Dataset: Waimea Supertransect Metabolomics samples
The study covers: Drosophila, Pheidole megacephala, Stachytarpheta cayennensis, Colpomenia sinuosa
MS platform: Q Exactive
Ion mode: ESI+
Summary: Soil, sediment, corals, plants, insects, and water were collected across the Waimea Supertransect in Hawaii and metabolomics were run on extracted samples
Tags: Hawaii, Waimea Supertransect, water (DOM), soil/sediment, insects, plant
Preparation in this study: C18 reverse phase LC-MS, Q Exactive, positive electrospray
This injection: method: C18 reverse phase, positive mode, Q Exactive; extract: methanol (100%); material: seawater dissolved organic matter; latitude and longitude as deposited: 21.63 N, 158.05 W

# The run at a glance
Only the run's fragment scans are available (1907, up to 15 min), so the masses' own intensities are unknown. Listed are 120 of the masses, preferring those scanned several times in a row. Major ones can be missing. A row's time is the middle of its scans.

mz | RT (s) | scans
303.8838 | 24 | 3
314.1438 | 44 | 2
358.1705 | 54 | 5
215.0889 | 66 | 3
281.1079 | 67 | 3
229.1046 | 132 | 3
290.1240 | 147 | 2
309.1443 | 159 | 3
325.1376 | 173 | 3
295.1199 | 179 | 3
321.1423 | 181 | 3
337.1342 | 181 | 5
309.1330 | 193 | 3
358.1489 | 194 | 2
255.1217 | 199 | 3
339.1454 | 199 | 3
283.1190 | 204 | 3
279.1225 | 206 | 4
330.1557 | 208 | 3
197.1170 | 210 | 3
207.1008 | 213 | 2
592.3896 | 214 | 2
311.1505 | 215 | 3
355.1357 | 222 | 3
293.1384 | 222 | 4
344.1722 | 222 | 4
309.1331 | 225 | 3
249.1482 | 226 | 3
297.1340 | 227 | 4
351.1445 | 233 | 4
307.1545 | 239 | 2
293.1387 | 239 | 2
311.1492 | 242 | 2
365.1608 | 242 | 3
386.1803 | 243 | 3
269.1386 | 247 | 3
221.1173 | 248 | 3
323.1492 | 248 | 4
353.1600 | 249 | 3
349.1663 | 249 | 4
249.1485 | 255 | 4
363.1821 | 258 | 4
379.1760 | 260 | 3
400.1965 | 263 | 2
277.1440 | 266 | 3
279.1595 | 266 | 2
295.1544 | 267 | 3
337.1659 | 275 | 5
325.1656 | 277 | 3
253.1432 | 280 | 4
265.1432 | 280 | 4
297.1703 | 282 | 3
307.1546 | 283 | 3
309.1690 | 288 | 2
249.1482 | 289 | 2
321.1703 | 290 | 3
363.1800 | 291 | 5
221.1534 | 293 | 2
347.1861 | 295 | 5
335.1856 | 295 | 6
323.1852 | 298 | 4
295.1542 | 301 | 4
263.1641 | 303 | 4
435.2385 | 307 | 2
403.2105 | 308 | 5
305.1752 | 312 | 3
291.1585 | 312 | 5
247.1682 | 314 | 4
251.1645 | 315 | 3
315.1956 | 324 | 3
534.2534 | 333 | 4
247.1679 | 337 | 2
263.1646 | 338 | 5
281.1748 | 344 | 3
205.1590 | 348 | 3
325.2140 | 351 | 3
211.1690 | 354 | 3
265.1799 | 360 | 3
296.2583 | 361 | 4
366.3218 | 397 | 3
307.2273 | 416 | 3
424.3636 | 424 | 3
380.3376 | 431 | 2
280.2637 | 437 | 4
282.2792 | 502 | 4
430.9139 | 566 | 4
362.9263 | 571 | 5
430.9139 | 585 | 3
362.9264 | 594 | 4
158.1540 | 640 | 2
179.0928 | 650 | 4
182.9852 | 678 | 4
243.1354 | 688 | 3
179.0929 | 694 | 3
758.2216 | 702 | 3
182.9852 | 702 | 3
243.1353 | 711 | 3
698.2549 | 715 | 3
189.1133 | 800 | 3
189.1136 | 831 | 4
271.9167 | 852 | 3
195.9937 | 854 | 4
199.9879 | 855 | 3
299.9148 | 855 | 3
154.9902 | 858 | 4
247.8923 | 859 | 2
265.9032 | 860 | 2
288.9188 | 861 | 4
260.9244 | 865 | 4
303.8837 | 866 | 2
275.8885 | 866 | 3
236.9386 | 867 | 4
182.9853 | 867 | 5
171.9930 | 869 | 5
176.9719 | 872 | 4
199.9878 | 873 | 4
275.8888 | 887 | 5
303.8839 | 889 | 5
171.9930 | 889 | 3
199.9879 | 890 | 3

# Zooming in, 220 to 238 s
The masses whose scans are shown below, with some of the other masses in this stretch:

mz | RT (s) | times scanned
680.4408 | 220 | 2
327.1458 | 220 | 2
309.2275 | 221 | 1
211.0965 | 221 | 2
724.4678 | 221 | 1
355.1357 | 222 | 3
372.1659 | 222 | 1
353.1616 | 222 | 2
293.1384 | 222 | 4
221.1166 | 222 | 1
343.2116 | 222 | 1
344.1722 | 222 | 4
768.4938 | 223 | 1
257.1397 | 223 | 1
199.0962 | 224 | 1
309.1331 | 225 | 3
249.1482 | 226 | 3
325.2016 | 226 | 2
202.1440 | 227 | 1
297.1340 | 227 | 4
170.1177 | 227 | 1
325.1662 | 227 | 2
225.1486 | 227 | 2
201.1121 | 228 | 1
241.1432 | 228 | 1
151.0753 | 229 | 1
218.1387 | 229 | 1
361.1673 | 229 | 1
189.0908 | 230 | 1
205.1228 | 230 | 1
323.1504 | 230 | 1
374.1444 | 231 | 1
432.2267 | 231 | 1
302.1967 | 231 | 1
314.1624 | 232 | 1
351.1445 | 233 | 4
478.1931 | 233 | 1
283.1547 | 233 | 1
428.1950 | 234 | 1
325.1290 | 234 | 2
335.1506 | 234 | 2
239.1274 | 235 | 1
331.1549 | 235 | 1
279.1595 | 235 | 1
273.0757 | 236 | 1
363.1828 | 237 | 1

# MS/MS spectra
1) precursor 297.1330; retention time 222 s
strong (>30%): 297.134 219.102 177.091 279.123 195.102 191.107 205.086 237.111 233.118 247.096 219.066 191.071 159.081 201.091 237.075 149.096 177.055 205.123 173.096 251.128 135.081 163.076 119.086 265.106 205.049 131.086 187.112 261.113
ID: Ion formula C15H21O6+; adduct and structure open.
Fragment ions: 119.086: C9H11+ | 131.086: C10H11+ | 135.081: C9H11O+ | 149.096: C10H13O+ | 159.081: C11H11O+ | 163.076: C10H11O2+ | 173.096: C12H13O+ | 177.055: C10H9O3+ | 177.091: C11H13O2+ | 187.112: C13H15O+ | 191.071: C11H11O3+ | 191.107: C12H15O2+ | 195.102: C11H15O3+ | 201.091: C13H13O2+ | 205.086: C12H13O3+ loss of C3H8O3 | 205.123: C13H17O2+ loss of C2H4O4 | 219.066: C12H11O4+ | 219.102: C13H15O3+ loss of C2H6O3 | 233.118: C14H17O3+ loss of CH2O2 + H2O | 251.128: C14H19O4+ loss of CH2O2 | 261.113: C15H17O4+ loss of 2 H2O | 279.123: C15H19O5+ loss of H2O | 297.134: C15H21O6+ (precursor)

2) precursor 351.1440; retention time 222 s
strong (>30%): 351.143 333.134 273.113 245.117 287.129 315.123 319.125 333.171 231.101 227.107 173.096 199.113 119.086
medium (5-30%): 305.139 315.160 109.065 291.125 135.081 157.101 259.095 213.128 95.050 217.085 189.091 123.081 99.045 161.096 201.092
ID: Ion formula C18H23O7+; adduct and structure open.
Fragment ions: 95.050: C6H7O+ | 99.045: C5H7O2+ | 109.065: C7H9O+ | 119.086: C9H11+ | 123.081: C8H11O+ | 135.081: C9H11O+ | 157.101: C12H13+ | 161.096: C11H13O+ | 173.096: C12H13O+ | 189.091: C12H13O2+ | 199.113: C14H15O+ | 201.092: C13H13O2+ | 213.128: C15H17O+ | 227.107: C15H15O2+ | 273.113: C16H17O4+ loss of C2H6O3 | 287.129: C17H19O4+ loss of CH2O2 + H2O | 291.125: C16H19O5+ loss of C2H4O2 | 305.139: C17H21O5+ loss of CH2O2 | 315.123: C18H19O5+ loss of 2 H2O | 333.134: C18H21O6+ loss of H2O | 351.143: C18H23O7+ (precursor)

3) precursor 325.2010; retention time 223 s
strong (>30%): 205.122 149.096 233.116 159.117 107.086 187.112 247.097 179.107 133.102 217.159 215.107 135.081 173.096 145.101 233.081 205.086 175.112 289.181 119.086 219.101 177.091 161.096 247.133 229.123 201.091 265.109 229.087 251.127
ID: Likely formula C18H28O5 ([M+H]+, ion C18H29O5+).
Fragment ions: 107.086: C8H11+ | 119.086: C9H11+ | 133.102: C10H13+ | 135.081: C9H11O+ | 145.101: C11H13+ | 149.096: C10H13O+ | 159.117: C12H15+ | 161.096: C11H13O+ | 173.096: C12H13O+ | 175.112: C12H15O+ | 177.091: C11H13O2+ | 179.107: C11H15O2+ | 205.122: C13H17O2+ | 217.159: C15H21O+ | 229.123: C15H17O2+ | 247.133: C15H19O3+ | 289.181: C18H25O3+ loss of 2 H2O

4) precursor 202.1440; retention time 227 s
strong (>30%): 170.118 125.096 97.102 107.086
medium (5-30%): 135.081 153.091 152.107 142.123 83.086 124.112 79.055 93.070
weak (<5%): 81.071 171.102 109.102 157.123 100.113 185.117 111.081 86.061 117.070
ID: Ion formula C10H20NO3+; adduct and structure open.
Fragment ions: 79.055: C6H7+ | 83.086: C6H11+ | 93.070: C7H9+ | 97.102: C7H13+ | 107.086: C8H11+ | 124.112: C8H14N+ loss of C2H6O3 | 125.096: C8H13O+ loss of C2H7NO2 | 135.081: C9H11O+ | 142.123: C8H16NO+ loss of C2H4O2 | 152.107: C9H14NO+ | 153.091: C9H13O2+ | 170.118: C9H16NO2+ loss of CH4O

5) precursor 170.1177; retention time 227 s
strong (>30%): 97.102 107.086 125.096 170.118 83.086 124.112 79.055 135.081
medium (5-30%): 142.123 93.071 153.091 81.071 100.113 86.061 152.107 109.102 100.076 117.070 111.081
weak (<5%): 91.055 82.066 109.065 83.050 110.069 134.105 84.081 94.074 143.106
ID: Ion formula C9H16NO2+; adduct and structure open. Possibly formed in the source.
Fragment ions: 79.055: C6H7+ loss of C3H9NO2 | 81.071: C6H9+ loss of C3H7NO2 | 83.086: C6H11+ loss of C3H5NO2 | 86.061: C4H8NO+ loss of C5H8O | 93.071: C7H9+ loss of C2H7NO2 | 97.102: C7H13+ loss of C2H3NO2 | 100.076: C5H10NO+ loss of C4H6O | 100.113: C6H14N+ loss of C3H2O2 | 107.086: C8H11+ loss of CH5NO2 | 109.102: C8H13+ loss of CH3NO2 | 111.081: C7H11O+ loss of C2H5NO | 117.070: C9H9+ loss of 2 H2O + NH3 | 124.112: C8H14N+ loss of CH2O2 | 125.096: C8H13O+ loss of CH3NO | 135.081: C9H11O+ loss of H2O + NH3 | 142.123: C8H16NO+ loss of CO | 152.107: C9H14NO+ loss of H2O | 153.091: C9H13O2+ loss of NH3 | 170.118: C9H16NO2+ (precursor)

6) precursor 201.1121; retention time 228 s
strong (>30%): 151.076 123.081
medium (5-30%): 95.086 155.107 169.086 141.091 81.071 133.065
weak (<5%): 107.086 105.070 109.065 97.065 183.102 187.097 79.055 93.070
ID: Ion formula C10H17O4+; adduct and structure open.
Fragment ions: 81.071: C6H9+ | 95.086: C7H11+ | 107.086: C8H11+ loss of C2H6O4 | 123.081: C8H11O+ loss of C2H6O3 | 133.065: C9H9O+ | 141.091: C8H13O2+ loss of C2H4O2 | 151.076: C9H11O2+ | 155.107: C9H15O2+ loss of CH2O2 | 169.086: C9H13O3+ loss of CH4O

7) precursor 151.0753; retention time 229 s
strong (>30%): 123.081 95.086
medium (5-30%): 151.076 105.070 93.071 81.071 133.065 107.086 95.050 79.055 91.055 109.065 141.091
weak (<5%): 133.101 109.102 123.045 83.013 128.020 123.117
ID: Ion formula C9H11O2+; adduct and structure open.
Fragment ions: 79.055: C6H7+ loss of C3H4O2 | 81.071: C6H9+ loss of C3H2O2 | 91.055: C7H7+ loss of C2H4O2 | 93.071: C7H9+ loss of C2H2O2 | 95.050: C6H7O+ loss of C3H4O | 95.086: C7H11+ loss of C2O2 | 105.070: C8H9+ loss of CH2O2 | 107.086: C8H11+ loss of CO2 | 109.065: C7H9O+ loss of C2H2O | 123.081: C8H11O+ loss of CO | 133.065: C9H9O+ loss of H2O | 151.076: C9H11O2+ (precursor)

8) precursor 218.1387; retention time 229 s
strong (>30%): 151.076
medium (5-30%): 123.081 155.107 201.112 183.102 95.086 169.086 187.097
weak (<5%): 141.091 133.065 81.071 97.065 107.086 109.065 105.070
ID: Ion formula C10H20NO4+; adduct and structure open.
Fragment ions: 95.086: C7H11+ | 123.081: C8H11O+ | 151.076: C9H11O2+ | 155.107: C9H15O2+ loss of CH5NO2 | 169.086: C9H13O3+ | 183.102: C10H15O3+ loss of H2O + NH3 | 187.097: C9H15O4+ loss of CH5N | 201.112: C10H17O4+ loss of NH3

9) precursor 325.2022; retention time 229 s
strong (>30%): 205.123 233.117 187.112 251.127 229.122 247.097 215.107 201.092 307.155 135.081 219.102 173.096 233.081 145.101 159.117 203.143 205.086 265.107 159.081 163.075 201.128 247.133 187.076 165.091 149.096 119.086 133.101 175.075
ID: Reads as calcium adduct ion (CaC12H33N2O5+).

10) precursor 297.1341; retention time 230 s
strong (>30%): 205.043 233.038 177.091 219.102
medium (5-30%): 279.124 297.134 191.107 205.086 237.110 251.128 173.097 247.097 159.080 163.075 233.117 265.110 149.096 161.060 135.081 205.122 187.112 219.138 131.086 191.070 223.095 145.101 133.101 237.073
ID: Likely formula C15H20O6 ([M+H]+, ion C15H21O6+).
Fragment ions: 131.086: C10H11+ | 133.101: C10H13+ | 135.081: C9H11O+ | 145.101: C11H13+ | 149.096: C10H13O+ | 159.080: C11H11O+ | 161.060: C10H9O2+ | 163.075: C10H11O2+ | 173.097: C12H13O+ | 177.091: C11H13O2+ | 187.112: C13H15O+ | 191.107: C12H15O2+ | 205.086: C12H13O3+ loss of C3H8O3 | 219.102: C13H15O3+ loss of C2H6O3 | 233.117: C14H17O3+ loss of CH2O2 + H2O | 247.097: C14H15O4+ | 251.128: C14H19O4+ loss of CH2O2 | 279.124: C15H19O5+ loss of H2O | 297.134: C15H21O6+ (precursor)

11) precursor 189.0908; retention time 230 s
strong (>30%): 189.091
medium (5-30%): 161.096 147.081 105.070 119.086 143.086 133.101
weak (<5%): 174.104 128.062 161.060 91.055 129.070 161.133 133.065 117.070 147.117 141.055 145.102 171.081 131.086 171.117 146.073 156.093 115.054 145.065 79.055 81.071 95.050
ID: Ion formula C12H13O2+; adduct and structure open.
Fragment ions: 79.055: C6H7+ | 81.071: C6H9+ | 91.055: C7H7+ loss of C5H6O2 | 95.050: C6H7O+ loss of C6H6O | 105.070: C8H9+ loss of C4H4O2 | 115.054: C9H7+ loss of C3H6O2 | 117.070: C9H9+ loss of C3H4O2 | 119.086: C9H11+ loss of C3H2O2 | 128.062: C10H8+• | 129.070: C10H9+ loss of C2H4O2 | 131.086: C10H11+ loss of C2H2O2 | 133.065: C9H9O+ loss of C3H4O | 133.101: C10H13+ loss of C2O2 | 143.086: C11H11+ loss of CH2O2 | 145.065: C10H9O+ loss of C2H4O | 145.102: C11H13+ loss of CO2 | 147.081: C10H11O+ loss of C2H2O | 161.060: C10H9O2+ loss of C2H4 | 161.096: C11H13O+ loss of CO | 171.081: C12H11O+ loss of H2O | 189.091: C12H13O2+ (precursor)

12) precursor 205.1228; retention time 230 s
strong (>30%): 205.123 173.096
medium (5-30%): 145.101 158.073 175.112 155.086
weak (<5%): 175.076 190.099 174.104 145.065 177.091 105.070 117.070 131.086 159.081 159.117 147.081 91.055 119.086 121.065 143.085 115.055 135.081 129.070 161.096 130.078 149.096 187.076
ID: Ion formula C13H17O2+; adduct and structure open.
Fragment ions: 105.070: C8H9+ | 117.070: C9H9+ loss of C4H8O2 | 131.086: C10H11+ loss of C3H6O2 | 145.065: C10H9O+ loss of C3H8O | 145.101: C11H13+ loss of C2H4O2 | 155.086: C12H11+ | 158.073: C11H10O+• | 173.096: C12H13O+ loss of CH4O | 175.076: C11H11O2+ loss of C2H6 | 175.112: C12H15O+ loss of CH2O | 177.091: C11H13O2+ loss of C2H4 | 205.123: C13H17O2+ (precursor)

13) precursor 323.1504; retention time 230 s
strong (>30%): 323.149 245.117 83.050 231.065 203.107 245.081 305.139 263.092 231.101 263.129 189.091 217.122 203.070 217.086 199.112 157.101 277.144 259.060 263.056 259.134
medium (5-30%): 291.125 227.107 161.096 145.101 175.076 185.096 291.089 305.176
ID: Likely formula C17H22O6 ([M+H]+, ion C17H23O6+).
Fragment ions: 83.050: C5H7O+ | 145.101: C11H13+ | 157.101: C12H13+ | 161.096: C11H13O+ | 175.076: C11H11O2+ | 185.096: C13H13O+ | 189.091: C12H13O2+ | 199.112: C14H15O+ | 203.107: C13H15O2+ | 227.107: C15H15O2+ | 245.117: C15H17O3+ loss of C2H6O3 | 259.134: C16H19O3+ loss of CH2O2 + H2O | 263.092: C14H15O5+ loss of C3H8O | 263.129: C15H19O4+ loss of C2H4O2 | 277.144: C16H21O4+ loss of CH2O2 | 291.125: C16H19O5+ loss of CH4O | 305.139: C17H21O5+ loss of H2O | 323.149: C17H23O6+ (precursor)

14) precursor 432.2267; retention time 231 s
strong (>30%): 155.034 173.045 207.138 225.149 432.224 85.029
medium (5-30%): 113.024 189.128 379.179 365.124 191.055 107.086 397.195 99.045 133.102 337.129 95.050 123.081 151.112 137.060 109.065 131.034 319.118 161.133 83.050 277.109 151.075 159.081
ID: Fragments with one fitting formula: 161.133 C12H17+, 133.102 C10H13+, 113.024 C5H5O3+, 109.065 C7H9O+, 107.086 C8H11+, 99.045 C5H7O2+, 95.050 C6H7O+, 85.029 C4H5O2+, 83.050 C5H7O+.

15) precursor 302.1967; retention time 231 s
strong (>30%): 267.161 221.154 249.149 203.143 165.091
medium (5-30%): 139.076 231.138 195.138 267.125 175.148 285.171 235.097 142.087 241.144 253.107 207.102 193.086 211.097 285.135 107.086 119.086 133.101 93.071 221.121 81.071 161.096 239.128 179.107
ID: Likely formula C15H24O5 ([M+NH4]+, ion C15H28NO5+).
Fragment ions: 81.071: C6H9+ | 93.071: C7H9+ | 107.086: C8H11+ | 119.086: C9H11+ | 133.101: C10H13+ | 139.076: C8H11O2+ | 161.096: C11H13O+ | 165.091: C10H13O2+ | 175.148: C13H19+ | 195.138: C12H19O2+ | 203.143: C14H19O+ | 207.102: C12H15O3+ | 221.154: C14H21O2+ | 231.138: C15H19O2+ | 239.128: C13H19O4+ | 241.144: C13H21O4+ loss of C2H7NO | 249.149: C15H21O3+ loss of 2 H2O + NH3 | 267.161: C15H23O4+ loss of H2O + NH3 | 285.171: C15H25O5+ loss of NH3

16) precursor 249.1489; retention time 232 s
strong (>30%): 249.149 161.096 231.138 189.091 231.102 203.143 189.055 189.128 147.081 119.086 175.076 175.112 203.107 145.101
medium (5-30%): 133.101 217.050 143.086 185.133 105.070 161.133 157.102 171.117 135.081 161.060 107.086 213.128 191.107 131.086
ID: Likely formula C15H20O3 ([M+H]+, ion C15H21O3+). Class: Prenol lipids.
Fragment ions: 105.070: C8H9+ | 107.086: C8H11+ | 119.086: C9H11+ | 131.086: C10H11+ | 133.101: C10H13+ | 135.081: C9H11O+ | 143.086: C11H11+ | 145.101: C11H13+ | 147.081: C10H11O+ | 157.102: C12H13+ loss of C3H8O3 | 161.060: C10H9O2+ loss of C5H12O | 161.096: C11H13O+ loss of C4H8O2 | 161.133: C12H17+ loss of C3H4O3 | 171.117: C13H15+ loss of C2H6O3 | 175.076: C11H11O2+ loss of C4H10O | 175.112: C12H15O+ loss of C3H6O2 | 185.133: C14H17+ loss of CH2O2 + H2O | 189.091: C12H13O2+ loss of C3H8O | 189.128: C13H17O+ loss of C2H4O2 | 191.107: C12H15O2+ loss of C3H6O | 203.107: C13H15O2+ loss of C2H6O | 203.143: C14H19O+ loss of CH2O2 | 213.128: C15H17O+ loss of 2 H2O | 231.138: C15H19O2+ loss of H2O | 249.149: C15H21O3+ (precursor)

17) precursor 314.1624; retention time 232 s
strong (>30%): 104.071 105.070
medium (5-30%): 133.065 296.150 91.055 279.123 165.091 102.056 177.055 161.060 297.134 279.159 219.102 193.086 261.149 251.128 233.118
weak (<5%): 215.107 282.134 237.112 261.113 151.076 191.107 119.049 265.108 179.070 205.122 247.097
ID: Fragments with one fitting formula: 105.070 C8H9+, 104.071 C4H10NO2+, 102.056 C4H8NO2+, 91.055 C7H7+. Possible markers: 91.055 (benzyl or tropylium). Candidate ion formulas, none certain: C14H25N3O3P+, score 0.14.

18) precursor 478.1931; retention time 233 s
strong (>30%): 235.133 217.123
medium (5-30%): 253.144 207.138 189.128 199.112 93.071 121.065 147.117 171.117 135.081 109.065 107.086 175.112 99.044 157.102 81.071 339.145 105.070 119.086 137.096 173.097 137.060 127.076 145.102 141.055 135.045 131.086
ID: Ion formula probably C20H32NO12+.
Fragment ions: 81.071: C6H9+ | 93.071: C7H9+ | 99.044: C5H7O2+ | 105.070: C8H9+ | 107.086: C8H11+ | 109.065: C7H9O+ | 119.086: C9H11+ | 121.065: C8H9O+ | 127.076: C7H11O2+ | 131.086: C10H11+ | 135.045: C8H7O2+ | 135.081: C9H11O+ | 137.060: C8H9O2+ | 137.096: C9H13O+ | 141.055: C7H9O3+ | 145.102: C11H13+ | 147.117: C11H15+ | 157.102: C12H13+ | 171.117: C13H15+ | 173.097: C12H13O+ | 175.112: C12H15O+ | 189.128: C13H17O+ | 199.112: C14H15O+ | 207.138: C13H19O2+ | 217.123: C14H17O2+ | 235.133: C14H19O3+ | 253.144: C14H21O4+ | 339.145: C17H23O7+

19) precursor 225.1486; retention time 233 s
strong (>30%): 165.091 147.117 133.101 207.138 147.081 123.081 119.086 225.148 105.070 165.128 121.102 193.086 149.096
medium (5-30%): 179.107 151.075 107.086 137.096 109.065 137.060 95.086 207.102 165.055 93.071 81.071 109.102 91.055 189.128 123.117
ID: Ion formula C13H21O3+; adduct and structure open.
Fragment ions: 81.071: C6H9+ | 91.055: C7H7+ | 93.071: C7H9+ | 95.086: C7H11+ | 105.070: C8H9+ | 107.086: C8H11+ | 109.065: C7H9O+ | 109.102: C8H13+ | 119.086: C9H11+ | 121.102: C9H13+ | 123.081: C8H11O+ | 123.117: C9H15+ | 133.101: C10H13+ loss of C3H8O3 | 137.060: C8H9O2+ loss of C5H12O | 137.096: C9H13O+ loss of C4H8O2 | 147.081: C10H11O+ | 147.117: C11H15+ loss of C2H6O3 | 149.096: C10H13O+ loss of C3H8O2 | 151.075: C9H11O2+ loss of C4H10O | 165.091: C10H13O2+ loss of C3H8O | 165.128: C11H17O+ loss of C2H4O2 | 179.107: C11H15O2+ loss of C2H6O | 189.128: C13H17O+ loss of 2 H2O | 207.138: C13H19O2+ loss of H2O | 225.148: C13H21O3+ (precursor)

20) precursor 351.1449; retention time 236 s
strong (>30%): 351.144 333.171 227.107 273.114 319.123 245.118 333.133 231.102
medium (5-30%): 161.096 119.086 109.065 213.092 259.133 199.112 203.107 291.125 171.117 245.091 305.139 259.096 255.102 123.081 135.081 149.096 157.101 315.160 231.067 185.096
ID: Likely formula C18H22O7 ([M+H]+, ion C18H23O7+).
Fragment ions: 109.065: C7H9O+ | 119.086: C9H11+ | 123.081: C8H11O+ | 135.081: C9H11O+ | 149.096: C10H13O+ | 157.101: C12H13+ | 161.096: C11H13O+ | 185.096: C13H13O+ | 199.112: C14H15O+ | 203.107: C13H15O2+ | 213.092: C14H13O2+ | 227.107: C15H15O2+ | 231.067: C13H11O4+ | 231.102: C14H15O3+ | 245.118: C15H17O3+ | 255.102: C16H15O3+ | 273.114: C16H17O4+ loss of C2H6O3 | 291.125: C16H19O5+ loss of C2H4O2 | 305.139: C17H21O5+ loss of CH2O2 | 333.133: C18H21O6+ loss of H2O | 351.144: C18H23O7+ (precursor)

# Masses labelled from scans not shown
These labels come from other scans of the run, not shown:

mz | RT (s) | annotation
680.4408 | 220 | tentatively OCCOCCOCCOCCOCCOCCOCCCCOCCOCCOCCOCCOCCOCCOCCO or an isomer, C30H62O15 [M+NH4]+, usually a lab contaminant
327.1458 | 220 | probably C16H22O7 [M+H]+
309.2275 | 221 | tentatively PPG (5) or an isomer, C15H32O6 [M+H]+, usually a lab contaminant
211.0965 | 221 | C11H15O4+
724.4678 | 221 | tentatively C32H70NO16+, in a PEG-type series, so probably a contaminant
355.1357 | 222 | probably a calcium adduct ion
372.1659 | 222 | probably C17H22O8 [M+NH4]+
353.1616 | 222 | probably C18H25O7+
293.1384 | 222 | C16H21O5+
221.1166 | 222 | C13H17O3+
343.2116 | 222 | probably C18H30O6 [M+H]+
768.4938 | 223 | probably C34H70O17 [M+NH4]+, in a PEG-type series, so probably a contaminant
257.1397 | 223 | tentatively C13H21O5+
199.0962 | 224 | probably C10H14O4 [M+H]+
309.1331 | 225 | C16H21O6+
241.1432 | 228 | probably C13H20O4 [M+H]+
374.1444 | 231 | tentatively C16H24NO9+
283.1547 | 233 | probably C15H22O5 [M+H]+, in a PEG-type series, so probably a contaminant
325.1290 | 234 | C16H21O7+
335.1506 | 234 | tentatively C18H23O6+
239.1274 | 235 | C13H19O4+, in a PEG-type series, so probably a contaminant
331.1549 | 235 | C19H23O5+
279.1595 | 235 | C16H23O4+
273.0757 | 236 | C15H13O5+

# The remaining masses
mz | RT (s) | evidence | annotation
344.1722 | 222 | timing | probably [M+NH4]+ of the molecule that gives 327.1458 (C16H22O7)
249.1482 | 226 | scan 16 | probably C15H20O3 [M+H]+
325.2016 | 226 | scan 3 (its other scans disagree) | probably C18H28O5 [M+H]+
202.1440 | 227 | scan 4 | C10H20NO3+
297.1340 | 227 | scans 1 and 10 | probably C15H20O6 [M+H]+
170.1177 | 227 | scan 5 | C9H16NO2+
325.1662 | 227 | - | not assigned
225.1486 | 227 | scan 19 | C13H21O3+
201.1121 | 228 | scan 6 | C10H17O4+
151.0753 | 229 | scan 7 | C9H11O2+, in a PEG-type series, so probably a contaminant
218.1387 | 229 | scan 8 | C10H20NO4+
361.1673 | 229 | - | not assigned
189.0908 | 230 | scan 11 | C12H13O2+
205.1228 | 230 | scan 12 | C13H17O2+
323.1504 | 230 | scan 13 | probably C17H22O6 [M+H]+
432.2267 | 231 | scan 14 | not assigned
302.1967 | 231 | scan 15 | probably C15H24O5 [M+NH4]+
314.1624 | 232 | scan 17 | not assigned
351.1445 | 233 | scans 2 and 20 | probably C18H22O7 [M+H]+
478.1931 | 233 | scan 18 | tentatively C20H32NO12+
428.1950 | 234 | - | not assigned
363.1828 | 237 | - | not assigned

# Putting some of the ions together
- At 220 s, 2 masses probably come from one molecule, C16H22O7: 327.1458 [M+H]+ and 344.1722 [M+NH4]+.